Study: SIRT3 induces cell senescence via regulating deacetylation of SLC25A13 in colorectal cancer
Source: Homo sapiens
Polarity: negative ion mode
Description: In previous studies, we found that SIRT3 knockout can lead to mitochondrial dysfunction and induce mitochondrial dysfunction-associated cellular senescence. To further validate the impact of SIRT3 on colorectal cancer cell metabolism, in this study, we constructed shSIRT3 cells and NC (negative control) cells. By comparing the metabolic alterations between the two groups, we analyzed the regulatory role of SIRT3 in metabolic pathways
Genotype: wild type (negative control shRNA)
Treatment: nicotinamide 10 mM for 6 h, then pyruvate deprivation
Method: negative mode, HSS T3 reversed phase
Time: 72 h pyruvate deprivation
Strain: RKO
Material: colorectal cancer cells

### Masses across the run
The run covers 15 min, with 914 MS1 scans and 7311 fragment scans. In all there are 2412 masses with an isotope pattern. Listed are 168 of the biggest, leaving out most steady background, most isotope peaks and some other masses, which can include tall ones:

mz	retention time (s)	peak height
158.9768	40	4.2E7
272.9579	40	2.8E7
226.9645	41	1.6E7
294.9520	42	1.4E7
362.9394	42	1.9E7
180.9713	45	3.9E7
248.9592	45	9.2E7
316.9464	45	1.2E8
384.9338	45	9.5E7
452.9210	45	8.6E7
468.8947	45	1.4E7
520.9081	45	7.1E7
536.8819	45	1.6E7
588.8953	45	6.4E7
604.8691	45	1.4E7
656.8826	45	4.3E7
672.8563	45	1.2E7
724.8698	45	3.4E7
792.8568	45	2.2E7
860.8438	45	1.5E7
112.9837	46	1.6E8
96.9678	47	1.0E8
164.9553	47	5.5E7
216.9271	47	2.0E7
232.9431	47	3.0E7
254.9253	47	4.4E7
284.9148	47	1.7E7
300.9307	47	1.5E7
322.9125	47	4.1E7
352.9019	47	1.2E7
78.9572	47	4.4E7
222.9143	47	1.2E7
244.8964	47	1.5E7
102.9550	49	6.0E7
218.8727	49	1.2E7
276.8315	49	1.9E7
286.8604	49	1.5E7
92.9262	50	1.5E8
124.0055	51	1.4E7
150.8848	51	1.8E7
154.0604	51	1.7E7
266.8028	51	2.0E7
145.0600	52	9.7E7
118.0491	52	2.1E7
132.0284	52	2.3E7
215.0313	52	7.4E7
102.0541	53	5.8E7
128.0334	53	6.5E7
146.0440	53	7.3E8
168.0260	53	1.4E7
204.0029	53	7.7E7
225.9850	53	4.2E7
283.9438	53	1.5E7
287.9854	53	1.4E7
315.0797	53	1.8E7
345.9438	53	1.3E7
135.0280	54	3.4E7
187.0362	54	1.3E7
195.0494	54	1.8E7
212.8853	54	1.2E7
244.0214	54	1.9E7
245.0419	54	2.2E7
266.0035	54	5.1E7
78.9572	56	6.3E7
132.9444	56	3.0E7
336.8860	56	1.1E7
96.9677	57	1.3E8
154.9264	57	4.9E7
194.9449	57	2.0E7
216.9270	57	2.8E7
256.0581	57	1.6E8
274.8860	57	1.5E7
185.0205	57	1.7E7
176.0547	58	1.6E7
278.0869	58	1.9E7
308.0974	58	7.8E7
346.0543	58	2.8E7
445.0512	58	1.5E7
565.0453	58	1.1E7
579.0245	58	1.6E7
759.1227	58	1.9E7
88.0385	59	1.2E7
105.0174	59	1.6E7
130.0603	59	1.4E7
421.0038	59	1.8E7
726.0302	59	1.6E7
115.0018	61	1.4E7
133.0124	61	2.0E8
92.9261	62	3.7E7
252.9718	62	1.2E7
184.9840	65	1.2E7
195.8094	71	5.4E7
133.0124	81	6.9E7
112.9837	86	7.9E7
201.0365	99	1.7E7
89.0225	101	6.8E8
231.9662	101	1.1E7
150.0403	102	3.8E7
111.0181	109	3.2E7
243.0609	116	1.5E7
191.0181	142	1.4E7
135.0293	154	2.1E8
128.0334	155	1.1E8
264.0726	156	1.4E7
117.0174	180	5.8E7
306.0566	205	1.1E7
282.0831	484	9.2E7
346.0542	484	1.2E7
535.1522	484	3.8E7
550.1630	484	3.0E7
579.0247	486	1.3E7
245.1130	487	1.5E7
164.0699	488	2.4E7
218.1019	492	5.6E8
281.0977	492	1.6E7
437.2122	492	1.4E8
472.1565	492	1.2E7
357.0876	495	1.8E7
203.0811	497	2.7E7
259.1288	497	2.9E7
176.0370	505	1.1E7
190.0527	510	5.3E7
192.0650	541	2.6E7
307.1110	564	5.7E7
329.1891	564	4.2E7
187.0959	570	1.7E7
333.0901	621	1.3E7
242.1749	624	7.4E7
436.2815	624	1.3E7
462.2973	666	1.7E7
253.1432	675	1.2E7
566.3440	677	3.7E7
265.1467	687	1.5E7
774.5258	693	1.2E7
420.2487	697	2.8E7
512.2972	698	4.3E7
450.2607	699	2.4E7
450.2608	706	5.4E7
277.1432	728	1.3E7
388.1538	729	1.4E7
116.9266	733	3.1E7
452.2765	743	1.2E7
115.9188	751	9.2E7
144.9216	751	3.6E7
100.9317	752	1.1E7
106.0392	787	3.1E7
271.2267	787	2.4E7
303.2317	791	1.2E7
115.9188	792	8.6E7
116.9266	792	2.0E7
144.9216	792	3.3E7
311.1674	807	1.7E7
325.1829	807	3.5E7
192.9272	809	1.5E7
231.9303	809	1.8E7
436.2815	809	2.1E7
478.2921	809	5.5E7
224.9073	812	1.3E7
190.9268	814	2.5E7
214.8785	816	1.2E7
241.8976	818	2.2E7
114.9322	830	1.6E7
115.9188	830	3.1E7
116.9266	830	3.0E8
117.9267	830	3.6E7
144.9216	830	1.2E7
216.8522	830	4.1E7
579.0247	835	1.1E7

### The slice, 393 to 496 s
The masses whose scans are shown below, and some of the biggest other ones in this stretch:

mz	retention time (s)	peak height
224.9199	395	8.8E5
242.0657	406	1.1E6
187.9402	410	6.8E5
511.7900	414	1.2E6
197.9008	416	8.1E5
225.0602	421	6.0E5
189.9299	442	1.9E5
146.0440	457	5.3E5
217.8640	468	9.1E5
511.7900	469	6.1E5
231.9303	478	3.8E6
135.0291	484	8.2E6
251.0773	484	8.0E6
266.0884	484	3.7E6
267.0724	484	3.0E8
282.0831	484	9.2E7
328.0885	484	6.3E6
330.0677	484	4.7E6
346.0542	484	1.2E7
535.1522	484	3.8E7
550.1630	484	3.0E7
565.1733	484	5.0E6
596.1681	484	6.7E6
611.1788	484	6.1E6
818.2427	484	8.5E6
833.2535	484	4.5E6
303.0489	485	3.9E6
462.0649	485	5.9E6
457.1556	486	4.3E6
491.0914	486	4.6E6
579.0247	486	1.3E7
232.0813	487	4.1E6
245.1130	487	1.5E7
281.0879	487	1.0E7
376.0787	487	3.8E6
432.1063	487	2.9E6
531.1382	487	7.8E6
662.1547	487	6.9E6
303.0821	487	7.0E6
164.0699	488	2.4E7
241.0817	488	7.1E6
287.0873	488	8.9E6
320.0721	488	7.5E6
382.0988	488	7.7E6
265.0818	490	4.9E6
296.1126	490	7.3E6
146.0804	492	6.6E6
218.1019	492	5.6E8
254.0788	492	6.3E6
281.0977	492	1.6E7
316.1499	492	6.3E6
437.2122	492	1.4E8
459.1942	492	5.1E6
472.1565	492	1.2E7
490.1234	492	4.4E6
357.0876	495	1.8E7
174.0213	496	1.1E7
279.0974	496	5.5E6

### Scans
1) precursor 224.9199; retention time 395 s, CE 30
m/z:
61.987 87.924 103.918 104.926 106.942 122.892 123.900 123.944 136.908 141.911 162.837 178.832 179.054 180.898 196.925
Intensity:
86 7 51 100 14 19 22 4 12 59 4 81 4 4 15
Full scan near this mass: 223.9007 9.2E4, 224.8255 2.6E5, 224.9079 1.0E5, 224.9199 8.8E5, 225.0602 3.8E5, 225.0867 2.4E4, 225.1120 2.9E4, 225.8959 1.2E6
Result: Reads as inorganic or metal-containing ion.

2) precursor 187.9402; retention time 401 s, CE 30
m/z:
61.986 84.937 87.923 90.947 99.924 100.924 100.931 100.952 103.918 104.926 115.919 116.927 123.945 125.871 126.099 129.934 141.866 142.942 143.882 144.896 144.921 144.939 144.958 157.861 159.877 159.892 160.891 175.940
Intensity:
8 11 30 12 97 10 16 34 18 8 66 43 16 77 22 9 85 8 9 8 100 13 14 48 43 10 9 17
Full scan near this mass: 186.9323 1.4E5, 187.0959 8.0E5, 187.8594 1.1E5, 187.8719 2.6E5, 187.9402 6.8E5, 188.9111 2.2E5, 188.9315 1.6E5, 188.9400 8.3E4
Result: Reads as inorganic or metal-containing ion.

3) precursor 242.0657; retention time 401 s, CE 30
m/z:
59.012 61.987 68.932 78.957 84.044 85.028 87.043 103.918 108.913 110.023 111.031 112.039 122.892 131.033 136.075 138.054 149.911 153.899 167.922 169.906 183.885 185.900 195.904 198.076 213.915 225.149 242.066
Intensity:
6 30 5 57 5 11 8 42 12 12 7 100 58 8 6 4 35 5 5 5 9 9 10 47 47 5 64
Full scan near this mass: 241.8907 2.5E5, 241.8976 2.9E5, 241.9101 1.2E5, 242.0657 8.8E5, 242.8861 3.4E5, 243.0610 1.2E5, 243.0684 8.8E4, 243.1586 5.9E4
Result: Neutral losses: CO2 to 198.076, C5H8O4 to 110.023.

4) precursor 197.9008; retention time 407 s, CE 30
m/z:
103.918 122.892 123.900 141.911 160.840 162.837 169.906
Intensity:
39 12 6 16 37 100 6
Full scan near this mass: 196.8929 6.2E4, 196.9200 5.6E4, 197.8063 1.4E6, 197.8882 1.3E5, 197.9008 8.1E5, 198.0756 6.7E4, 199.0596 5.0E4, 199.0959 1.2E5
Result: Reads as inorganic or metal-containing ion. The spectrum may be mixed.

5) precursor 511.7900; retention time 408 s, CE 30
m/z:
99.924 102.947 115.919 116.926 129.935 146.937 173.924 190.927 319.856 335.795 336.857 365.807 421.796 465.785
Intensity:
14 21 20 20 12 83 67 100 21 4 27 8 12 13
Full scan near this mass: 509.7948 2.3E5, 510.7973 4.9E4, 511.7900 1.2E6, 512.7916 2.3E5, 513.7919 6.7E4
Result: Reads as inorganic or metal-containing ion.

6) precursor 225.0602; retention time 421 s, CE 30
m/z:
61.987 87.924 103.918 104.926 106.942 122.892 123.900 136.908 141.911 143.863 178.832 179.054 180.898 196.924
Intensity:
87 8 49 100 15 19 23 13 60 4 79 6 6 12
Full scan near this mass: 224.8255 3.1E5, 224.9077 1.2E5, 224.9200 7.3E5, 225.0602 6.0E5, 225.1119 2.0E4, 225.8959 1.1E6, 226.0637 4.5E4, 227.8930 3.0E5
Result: Reads as inorganic or metal-containing ion. The spectrum may be mixed.

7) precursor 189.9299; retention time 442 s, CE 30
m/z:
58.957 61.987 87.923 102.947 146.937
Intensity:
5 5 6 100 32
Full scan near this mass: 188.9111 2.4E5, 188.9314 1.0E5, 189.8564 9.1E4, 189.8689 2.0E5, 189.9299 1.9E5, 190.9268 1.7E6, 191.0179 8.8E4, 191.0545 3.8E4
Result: Reads as inorganic or metal-containing ion. The spectrum may be mixed.

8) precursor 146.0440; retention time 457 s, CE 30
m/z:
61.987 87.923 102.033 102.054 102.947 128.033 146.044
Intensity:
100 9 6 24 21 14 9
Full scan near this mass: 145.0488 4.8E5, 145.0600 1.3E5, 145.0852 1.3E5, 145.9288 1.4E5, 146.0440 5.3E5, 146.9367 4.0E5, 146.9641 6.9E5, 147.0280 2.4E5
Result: Tentative composition C5H8NO4-. Some main peaks are unassigned, so the spectrum may be mixed.

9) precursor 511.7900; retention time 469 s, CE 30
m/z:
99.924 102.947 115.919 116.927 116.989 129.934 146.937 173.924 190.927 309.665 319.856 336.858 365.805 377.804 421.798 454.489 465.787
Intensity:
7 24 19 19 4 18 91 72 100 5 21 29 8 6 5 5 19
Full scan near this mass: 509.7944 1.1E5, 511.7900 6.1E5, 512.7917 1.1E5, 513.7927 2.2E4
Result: Reads as inorganic or metal-containing ion.

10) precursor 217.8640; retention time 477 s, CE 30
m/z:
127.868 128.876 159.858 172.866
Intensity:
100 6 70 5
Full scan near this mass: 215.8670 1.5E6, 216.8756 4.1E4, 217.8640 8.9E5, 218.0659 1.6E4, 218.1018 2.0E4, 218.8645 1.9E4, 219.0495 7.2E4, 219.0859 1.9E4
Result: Reads as inorganic or metal-containing ion.

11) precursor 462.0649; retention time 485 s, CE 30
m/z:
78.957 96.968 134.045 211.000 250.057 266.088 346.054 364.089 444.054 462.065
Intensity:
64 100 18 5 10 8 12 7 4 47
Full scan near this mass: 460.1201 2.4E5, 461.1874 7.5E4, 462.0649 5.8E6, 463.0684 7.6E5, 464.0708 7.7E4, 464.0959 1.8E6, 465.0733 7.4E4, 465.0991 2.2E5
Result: The ion is C14H17N5O11P-. Some main peaks are unassigned, so the spectrum may be mixed.

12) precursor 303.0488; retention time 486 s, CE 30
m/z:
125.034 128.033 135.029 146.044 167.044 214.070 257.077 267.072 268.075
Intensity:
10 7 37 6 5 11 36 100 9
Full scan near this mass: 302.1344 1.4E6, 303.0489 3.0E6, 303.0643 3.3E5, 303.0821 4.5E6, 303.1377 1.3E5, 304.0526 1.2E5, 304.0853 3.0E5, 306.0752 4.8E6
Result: Tentatively Inosine, O=c1nc[nH]c2c1ncn2C1OC(CO)C(O)C1O (C10H12N4O5, [M+Cl]-). Likely class: Purine nucleosides. The spectrum may be mixed.
Chance of each structure for C10H12N4O5 [M+Cl]-: Inosine, O=c1nc[nH]c2c1ncn2C1OC(CO)C(O)C1O, p=0.60 | Allopurinol riboside, OCC1OC(n2ncc3c(O)ncnc32)C(O)C1O, p=0.06 | O=c1ncn(C2OC(CO)C(O)C2O)c2nc[nH]c12, p=0.04 | not listed, p=0.30
Peak formulas, by exact mass: m/z 267.072 C10H11N4O5- loss of HCl | m/z 214.070 C9H12NO5- loss of CClN3 | m/z 135.029 C4H7O5-

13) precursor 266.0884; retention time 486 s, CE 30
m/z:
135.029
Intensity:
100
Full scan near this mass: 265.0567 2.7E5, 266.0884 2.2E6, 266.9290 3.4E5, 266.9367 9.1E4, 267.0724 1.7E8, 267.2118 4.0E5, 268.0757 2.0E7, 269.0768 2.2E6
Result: C10H12N5O4-; most likely C10H13N5O4 as [M-H]-. No structure assigned. Likely class: Purine nucleosides. This scan alone may not settle the call.
Chance of each structure for C10H13N5O4 [M-H]-: 2'-Deoxyguanosine, N=c1nc(O)c2ncn(C3CC(O)C(CO)O3)c2[nH]1, p=0.07 | NC1C(O)C(CO)OC1n1cnc2c(=O)[nH]cnc21, p=0.04 | Nc1nc2c(ncn2CC2(CO)OC2CO)c(=O)[nH]1, p=0.03 | not listed, p=0.86
Peak formulas, by exact mass: m/z 135.029 C5H3N4O-

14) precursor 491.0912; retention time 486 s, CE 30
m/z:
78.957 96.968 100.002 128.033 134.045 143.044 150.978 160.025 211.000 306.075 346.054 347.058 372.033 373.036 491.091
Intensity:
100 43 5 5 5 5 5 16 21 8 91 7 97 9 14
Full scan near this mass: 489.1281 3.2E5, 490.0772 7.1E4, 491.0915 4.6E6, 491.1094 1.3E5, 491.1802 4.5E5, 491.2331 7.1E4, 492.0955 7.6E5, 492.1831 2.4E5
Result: The ion is C15H20N6O11P-. Likely class: Purine nucleotides.
Peak formulas, by exact mass: m/z 491.091 precursor | m/z 372.033 C11H11N5O8P- | m/z 346.054 C10H13N5O7P- | m/z 211.000 C5H8O7P- | m/z 134.045 C4H8NO4-

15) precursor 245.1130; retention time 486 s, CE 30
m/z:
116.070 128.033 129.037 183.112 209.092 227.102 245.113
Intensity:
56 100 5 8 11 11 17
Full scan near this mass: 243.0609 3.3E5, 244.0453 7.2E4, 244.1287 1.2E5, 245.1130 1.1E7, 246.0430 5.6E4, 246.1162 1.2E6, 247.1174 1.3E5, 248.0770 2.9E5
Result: The ion is C10H17N2O5-. This scan alone may not settle the call. Some main peaks are unassigned, so the spectrum may be mixed.

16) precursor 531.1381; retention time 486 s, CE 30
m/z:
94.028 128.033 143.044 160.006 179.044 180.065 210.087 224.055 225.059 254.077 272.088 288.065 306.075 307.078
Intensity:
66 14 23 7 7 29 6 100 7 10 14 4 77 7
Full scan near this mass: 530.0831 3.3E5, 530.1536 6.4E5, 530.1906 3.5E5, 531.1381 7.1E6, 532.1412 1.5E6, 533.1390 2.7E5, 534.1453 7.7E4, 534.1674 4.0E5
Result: Tentative composition C20H27N4O11S-. Likely class: Carboxylic acids and derivatives.
Peak formulas, by exact mass: m/z 272.088 C10H14N3O6- | m/z 254.077 C10H12N3O5- | m/z 224.055 C10H10NO5- | m/z 210.087 C9H12N3O3- | m/z 180.065 C9H10NO3- | m/z 179.044 C8H7N2O3- | m/z 160.006 C5H6NO3S- | m/z 143.044 C5H7N2O3-

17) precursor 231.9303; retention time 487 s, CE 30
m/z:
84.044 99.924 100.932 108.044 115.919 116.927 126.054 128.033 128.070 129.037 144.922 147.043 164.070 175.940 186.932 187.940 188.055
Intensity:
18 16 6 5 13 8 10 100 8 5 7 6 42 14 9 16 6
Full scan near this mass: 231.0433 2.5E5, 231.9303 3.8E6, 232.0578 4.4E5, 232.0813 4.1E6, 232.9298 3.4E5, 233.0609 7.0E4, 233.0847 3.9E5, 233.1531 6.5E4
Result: Likely iron adduct ion: FeC5H4O7-. The spectrum may be mixed.

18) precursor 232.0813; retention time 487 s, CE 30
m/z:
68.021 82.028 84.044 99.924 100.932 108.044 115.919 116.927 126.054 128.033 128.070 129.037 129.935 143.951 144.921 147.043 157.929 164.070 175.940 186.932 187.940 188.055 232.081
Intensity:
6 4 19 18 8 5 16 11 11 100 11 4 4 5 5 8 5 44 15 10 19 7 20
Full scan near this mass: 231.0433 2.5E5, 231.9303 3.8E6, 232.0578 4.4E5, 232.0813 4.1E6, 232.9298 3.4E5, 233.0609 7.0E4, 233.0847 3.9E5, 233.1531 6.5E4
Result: Tentative composition C9H14NO6-. This spectrum alone may not be enough to confirm it. The spectrum may be mixed.

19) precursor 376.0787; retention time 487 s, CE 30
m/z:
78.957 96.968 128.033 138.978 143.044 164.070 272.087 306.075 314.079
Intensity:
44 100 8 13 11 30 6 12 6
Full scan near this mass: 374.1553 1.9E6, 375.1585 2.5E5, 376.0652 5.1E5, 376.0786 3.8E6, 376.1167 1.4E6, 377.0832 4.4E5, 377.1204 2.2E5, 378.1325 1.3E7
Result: C14H19NO9P-; most likely C14H20NO9P as [M-H]-. No structure assigned. Some main peaks are unassigned, so the spectrum may be mixed.

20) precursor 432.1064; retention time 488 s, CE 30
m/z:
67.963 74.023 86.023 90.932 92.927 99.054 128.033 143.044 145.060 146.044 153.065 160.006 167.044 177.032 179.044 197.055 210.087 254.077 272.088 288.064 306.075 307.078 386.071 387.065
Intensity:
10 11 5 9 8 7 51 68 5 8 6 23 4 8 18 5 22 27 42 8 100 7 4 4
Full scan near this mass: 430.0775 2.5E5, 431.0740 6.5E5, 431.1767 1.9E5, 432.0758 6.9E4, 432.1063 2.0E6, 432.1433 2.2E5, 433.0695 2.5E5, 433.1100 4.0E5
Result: C16H22N3O9S-; most likely C16H23N3O9S as [M-H]-. No structure assigned.
Peak formulas, by exact mass: m/z 306.075 C10H16N3O6S- | m/z 288.064 C10H14N3O5S- | m/z 272.088 C10H14N3O6- | m/z 254.077 C10H12N3O5- | m/z 210.087 C9H12N3O3- | m/z 197.055 C8H9N2O4- | m/z 179.044 C8H7N2O3- | m/z 160.006 C5H6NO3S- | m/z 146.044 C5H8NO4- | m/z 143.044 C5H7N2O3-

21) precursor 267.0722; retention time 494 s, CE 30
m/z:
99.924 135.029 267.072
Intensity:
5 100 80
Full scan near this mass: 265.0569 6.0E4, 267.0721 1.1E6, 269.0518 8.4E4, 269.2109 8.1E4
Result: Comes out with scan 12, and together they fit one molecule, C10H12N4O5, as [M+Cl]- there and [M-H]- here. [M-H]- of C10H12N4O5, probably Inosine, O=c1nc[nH]c2c1ncn2C1OC(CO)C(O)C1O. Likely class: Purine nucleosides.
Chance of each structure for C10H12N4O5 [M-H]-: Inosine, O=c1nc[nH]c2c1ncn2C1OC(CO)C(O)C1O, p=0.74 | Allopurinol riboside, OCC1OC(n2ncc3c(O)ncnc32)C(O)C1O, p=0.08 | 2-(hydroxymethyl)-5-(7H-purin-6-yloxy)oxolane-3,4-diol, OCC1OC(Oc2ncnc3nc[nH]c23)C(O)C1O, p=0.03 | not listed, p=0.15
Peak formulas, by exact mass: m/z 267.072 precursor | m/z 135.029 C4H7O5-

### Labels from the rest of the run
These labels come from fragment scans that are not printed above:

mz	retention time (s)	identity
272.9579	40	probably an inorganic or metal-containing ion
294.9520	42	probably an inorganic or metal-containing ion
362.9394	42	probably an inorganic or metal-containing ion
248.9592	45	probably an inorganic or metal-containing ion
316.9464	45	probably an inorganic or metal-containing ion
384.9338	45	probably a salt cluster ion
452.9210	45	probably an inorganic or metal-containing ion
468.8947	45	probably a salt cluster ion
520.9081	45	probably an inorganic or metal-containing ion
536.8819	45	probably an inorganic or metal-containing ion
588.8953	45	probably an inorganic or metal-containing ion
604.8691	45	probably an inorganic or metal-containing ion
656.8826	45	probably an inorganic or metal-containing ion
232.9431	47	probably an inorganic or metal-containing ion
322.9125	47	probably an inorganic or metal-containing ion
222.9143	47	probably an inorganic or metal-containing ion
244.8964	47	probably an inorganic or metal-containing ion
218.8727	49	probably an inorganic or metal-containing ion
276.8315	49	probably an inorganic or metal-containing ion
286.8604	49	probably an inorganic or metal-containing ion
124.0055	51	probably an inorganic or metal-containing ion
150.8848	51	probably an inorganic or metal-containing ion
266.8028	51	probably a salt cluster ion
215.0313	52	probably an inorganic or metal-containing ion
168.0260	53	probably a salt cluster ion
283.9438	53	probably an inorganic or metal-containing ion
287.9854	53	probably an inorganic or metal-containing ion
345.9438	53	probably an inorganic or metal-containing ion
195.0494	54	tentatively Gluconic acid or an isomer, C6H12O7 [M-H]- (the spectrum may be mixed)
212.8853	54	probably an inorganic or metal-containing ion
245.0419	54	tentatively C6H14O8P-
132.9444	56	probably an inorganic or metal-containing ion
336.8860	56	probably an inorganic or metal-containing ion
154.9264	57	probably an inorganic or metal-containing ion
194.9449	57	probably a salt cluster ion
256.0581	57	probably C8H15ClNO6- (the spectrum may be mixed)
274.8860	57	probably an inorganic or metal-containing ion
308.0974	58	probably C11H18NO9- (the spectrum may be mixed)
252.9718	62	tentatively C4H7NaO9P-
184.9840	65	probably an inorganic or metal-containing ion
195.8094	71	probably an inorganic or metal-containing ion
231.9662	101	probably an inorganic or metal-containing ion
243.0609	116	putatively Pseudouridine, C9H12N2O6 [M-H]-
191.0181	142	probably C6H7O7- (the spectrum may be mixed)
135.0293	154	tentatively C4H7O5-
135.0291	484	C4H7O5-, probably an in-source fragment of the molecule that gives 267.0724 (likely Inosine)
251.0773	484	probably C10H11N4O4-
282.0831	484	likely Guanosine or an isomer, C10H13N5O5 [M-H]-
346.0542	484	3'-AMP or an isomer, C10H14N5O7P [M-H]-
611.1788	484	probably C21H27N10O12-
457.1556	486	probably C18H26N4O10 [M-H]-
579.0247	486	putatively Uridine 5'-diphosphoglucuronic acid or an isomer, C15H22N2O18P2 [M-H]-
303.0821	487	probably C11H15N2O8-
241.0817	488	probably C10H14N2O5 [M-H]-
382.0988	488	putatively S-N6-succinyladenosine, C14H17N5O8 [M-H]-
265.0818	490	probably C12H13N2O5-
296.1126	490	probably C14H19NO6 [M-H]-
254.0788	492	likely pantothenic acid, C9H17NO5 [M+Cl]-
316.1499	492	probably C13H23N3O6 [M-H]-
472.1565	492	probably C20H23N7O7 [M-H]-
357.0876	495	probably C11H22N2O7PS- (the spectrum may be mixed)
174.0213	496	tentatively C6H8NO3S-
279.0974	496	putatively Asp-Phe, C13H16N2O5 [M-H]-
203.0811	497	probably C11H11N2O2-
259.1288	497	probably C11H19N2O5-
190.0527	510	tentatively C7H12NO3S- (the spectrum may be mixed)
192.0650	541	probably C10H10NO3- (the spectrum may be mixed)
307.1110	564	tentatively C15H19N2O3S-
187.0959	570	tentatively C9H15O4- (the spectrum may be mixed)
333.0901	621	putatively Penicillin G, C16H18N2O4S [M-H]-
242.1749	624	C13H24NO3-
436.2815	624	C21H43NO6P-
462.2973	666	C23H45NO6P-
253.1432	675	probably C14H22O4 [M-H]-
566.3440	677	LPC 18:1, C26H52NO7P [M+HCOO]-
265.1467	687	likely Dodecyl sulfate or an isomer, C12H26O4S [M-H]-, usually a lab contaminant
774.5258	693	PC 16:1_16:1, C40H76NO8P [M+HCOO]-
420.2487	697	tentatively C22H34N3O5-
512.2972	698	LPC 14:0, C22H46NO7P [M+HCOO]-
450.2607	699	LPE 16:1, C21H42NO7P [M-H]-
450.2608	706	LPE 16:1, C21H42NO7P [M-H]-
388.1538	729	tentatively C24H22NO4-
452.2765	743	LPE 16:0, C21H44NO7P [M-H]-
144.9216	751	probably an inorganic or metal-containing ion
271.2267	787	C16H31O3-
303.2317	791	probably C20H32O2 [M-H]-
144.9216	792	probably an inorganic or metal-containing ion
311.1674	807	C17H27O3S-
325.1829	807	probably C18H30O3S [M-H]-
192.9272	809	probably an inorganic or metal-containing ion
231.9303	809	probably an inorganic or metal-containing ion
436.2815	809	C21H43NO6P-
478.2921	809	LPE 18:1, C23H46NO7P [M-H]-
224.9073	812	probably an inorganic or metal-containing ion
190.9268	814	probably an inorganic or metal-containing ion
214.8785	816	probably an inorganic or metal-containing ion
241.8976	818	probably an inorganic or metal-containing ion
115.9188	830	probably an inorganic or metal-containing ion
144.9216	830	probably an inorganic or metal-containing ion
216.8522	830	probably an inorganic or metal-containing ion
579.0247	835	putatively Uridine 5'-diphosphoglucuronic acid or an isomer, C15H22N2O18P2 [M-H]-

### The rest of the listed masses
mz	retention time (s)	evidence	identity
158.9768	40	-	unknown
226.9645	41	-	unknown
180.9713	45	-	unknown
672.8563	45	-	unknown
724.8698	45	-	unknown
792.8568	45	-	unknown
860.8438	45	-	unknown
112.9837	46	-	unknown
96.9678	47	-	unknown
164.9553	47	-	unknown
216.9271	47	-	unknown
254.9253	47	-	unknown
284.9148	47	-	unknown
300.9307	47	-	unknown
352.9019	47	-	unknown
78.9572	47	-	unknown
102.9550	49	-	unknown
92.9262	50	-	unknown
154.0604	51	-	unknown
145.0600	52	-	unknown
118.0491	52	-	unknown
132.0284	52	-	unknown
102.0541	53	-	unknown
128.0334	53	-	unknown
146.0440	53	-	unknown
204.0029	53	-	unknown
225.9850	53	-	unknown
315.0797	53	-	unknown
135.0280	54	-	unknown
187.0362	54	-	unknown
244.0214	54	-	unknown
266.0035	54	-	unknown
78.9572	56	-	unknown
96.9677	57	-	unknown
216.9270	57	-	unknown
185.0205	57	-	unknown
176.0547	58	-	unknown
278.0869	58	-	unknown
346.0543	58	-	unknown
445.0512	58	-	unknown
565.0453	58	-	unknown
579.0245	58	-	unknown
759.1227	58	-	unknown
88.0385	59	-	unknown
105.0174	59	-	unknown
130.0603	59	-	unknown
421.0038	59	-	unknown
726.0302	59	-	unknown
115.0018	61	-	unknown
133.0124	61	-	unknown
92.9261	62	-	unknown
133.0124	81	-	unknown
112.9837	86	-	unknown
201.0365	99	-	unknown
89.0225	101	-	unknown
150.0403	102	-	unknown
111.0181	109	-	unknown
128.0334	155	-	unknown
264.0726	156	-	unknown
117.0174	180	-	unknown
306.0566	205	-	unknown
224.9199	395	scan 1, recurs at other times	probably an inorganic or metal-containing ion (perhaps background, or a peak's tail)
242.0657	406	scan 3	unknown
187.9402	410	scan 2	probably an inorganic or metal-containing ion
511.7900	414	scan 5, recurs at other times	probably an inorganic or metal-containing ion (perhaps background, or a peak's tail)
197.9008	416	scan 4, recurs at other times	probably an inorganic or metal-containing ion (perhaps background, or a peak's tail)
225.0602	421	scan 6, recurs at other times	probably an inorganic or metal-containing ion (perhaps background, or a peak's tail)
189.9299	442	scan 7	probably an inorganic or metal-containing ion
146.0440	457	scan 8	tentatively C5H8NO4- (the spectrum may be mixed)
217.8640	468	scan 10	probably an inorganic or metal-containing ion
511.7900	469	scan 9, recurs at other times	probably an inorganic or metal-containing ion (perhaps background, or a peak's tail)
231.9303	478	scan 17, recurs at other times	probably an iron adduct ion (perhaps background, or a peak's tail)
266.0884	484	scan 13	probably C10H13N5O4 [M-H]-
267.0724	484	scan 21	likely Inosine, C10H12N4O5 [M-H]-
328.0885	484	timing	probably [M+HCOO]- of the molecule that gives 282.0831 (likely Guanosine or an isomer)
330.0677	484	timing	probably [M+NO3]- of the molecule that gives 267.0724 (likely Inosine)
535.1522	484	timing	probably [2M-H]- of the molecule that gives 267.0724 (likely Inosine)
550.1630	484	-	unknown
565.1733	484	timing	probably [2M-H]- of the molecule that gives 282.0831 (likely Guanosine or an isomer)
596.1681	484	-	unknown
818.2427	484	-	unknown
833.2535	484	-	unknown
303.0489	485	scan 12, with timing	probably [M+Cl]- of the molecule that gives 267.0724 (likely Inosine)
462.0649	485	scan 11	probably C14H17N5O11P- (the spectrum may be mixed)
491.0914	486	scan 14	C15H20N6O11P-
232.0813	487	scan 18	tentatively C9H14NO6- (the spectrum may be mixed)
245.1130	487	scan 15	probably C10H17N2O5- (the spectrum may be mixed)
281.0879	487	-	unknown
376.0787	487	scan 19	probably C14H20NO9P [M-H]- (the spectrum may be mixed)
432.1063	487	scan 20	probably C16H23N3O9S [M-H]-
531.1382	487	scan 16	tentatively C20H27N4O11S-
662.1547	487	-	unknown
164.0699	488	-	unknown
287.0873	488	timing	probably [M+HCOO]- of the molecule that gives 241.0817 (C10H14N2O5)
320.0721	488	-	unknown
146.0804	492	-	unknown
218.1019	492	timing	probably [M-H]- of the molecule that gives 254.0788 (likely pantothenic acid)
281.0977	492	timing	probably [M+NO3]- of the molecule that gives 254.0788 (likely pantothenic acid)
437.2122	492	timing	probably [2M-H]- of the molecule that gives 254.0788 (likely pantothenic acid)
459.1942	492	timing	probably [2M+Na-2H]- of the molecule that gives 254.0788 (likely pantothenic acid)
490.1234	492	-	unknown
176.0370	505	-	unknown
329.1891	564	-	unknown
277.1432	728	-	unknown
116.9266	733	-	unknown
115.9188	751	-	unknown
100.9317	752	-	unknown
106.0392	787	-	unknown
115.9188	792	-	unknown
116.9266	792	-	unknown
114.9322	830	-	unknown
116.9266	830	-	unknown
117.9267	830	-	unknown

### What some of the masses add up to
- At 484 s, 5 masses probably come from one molecule, likely Inosine (C10H12N4O5): 267.0724 [M-H]-, 303.0489 [M+Cl]-, 330.0677 [M+NO3]-, 535.1522 [2M-H]- and 135.0291 fragment.
- At 484 s, 3 masses probably come from one molecule, likely Guanosine or an isomer (C10H13N5O5): 282.0831 [M-H]-, 328.0885 [M+HCOO]- and 565.1733 [2M-H]-.
- At 488 s, 2 masses probably come from one molecule, C10H14N2O5: 241.0817 [M-H]- and 287.0873 [M+HCOO]-.
- At 492 s, 5 masses probably come from one molecule, likely pantothenic acid (C9H17NO5): 254.0788 [M+Cl]-, 218.1019 [M-H]-, 281.0977 [M+NO3]-, 437.2122 [2M-H]- and 459.1942 [2M+Na-2H]-.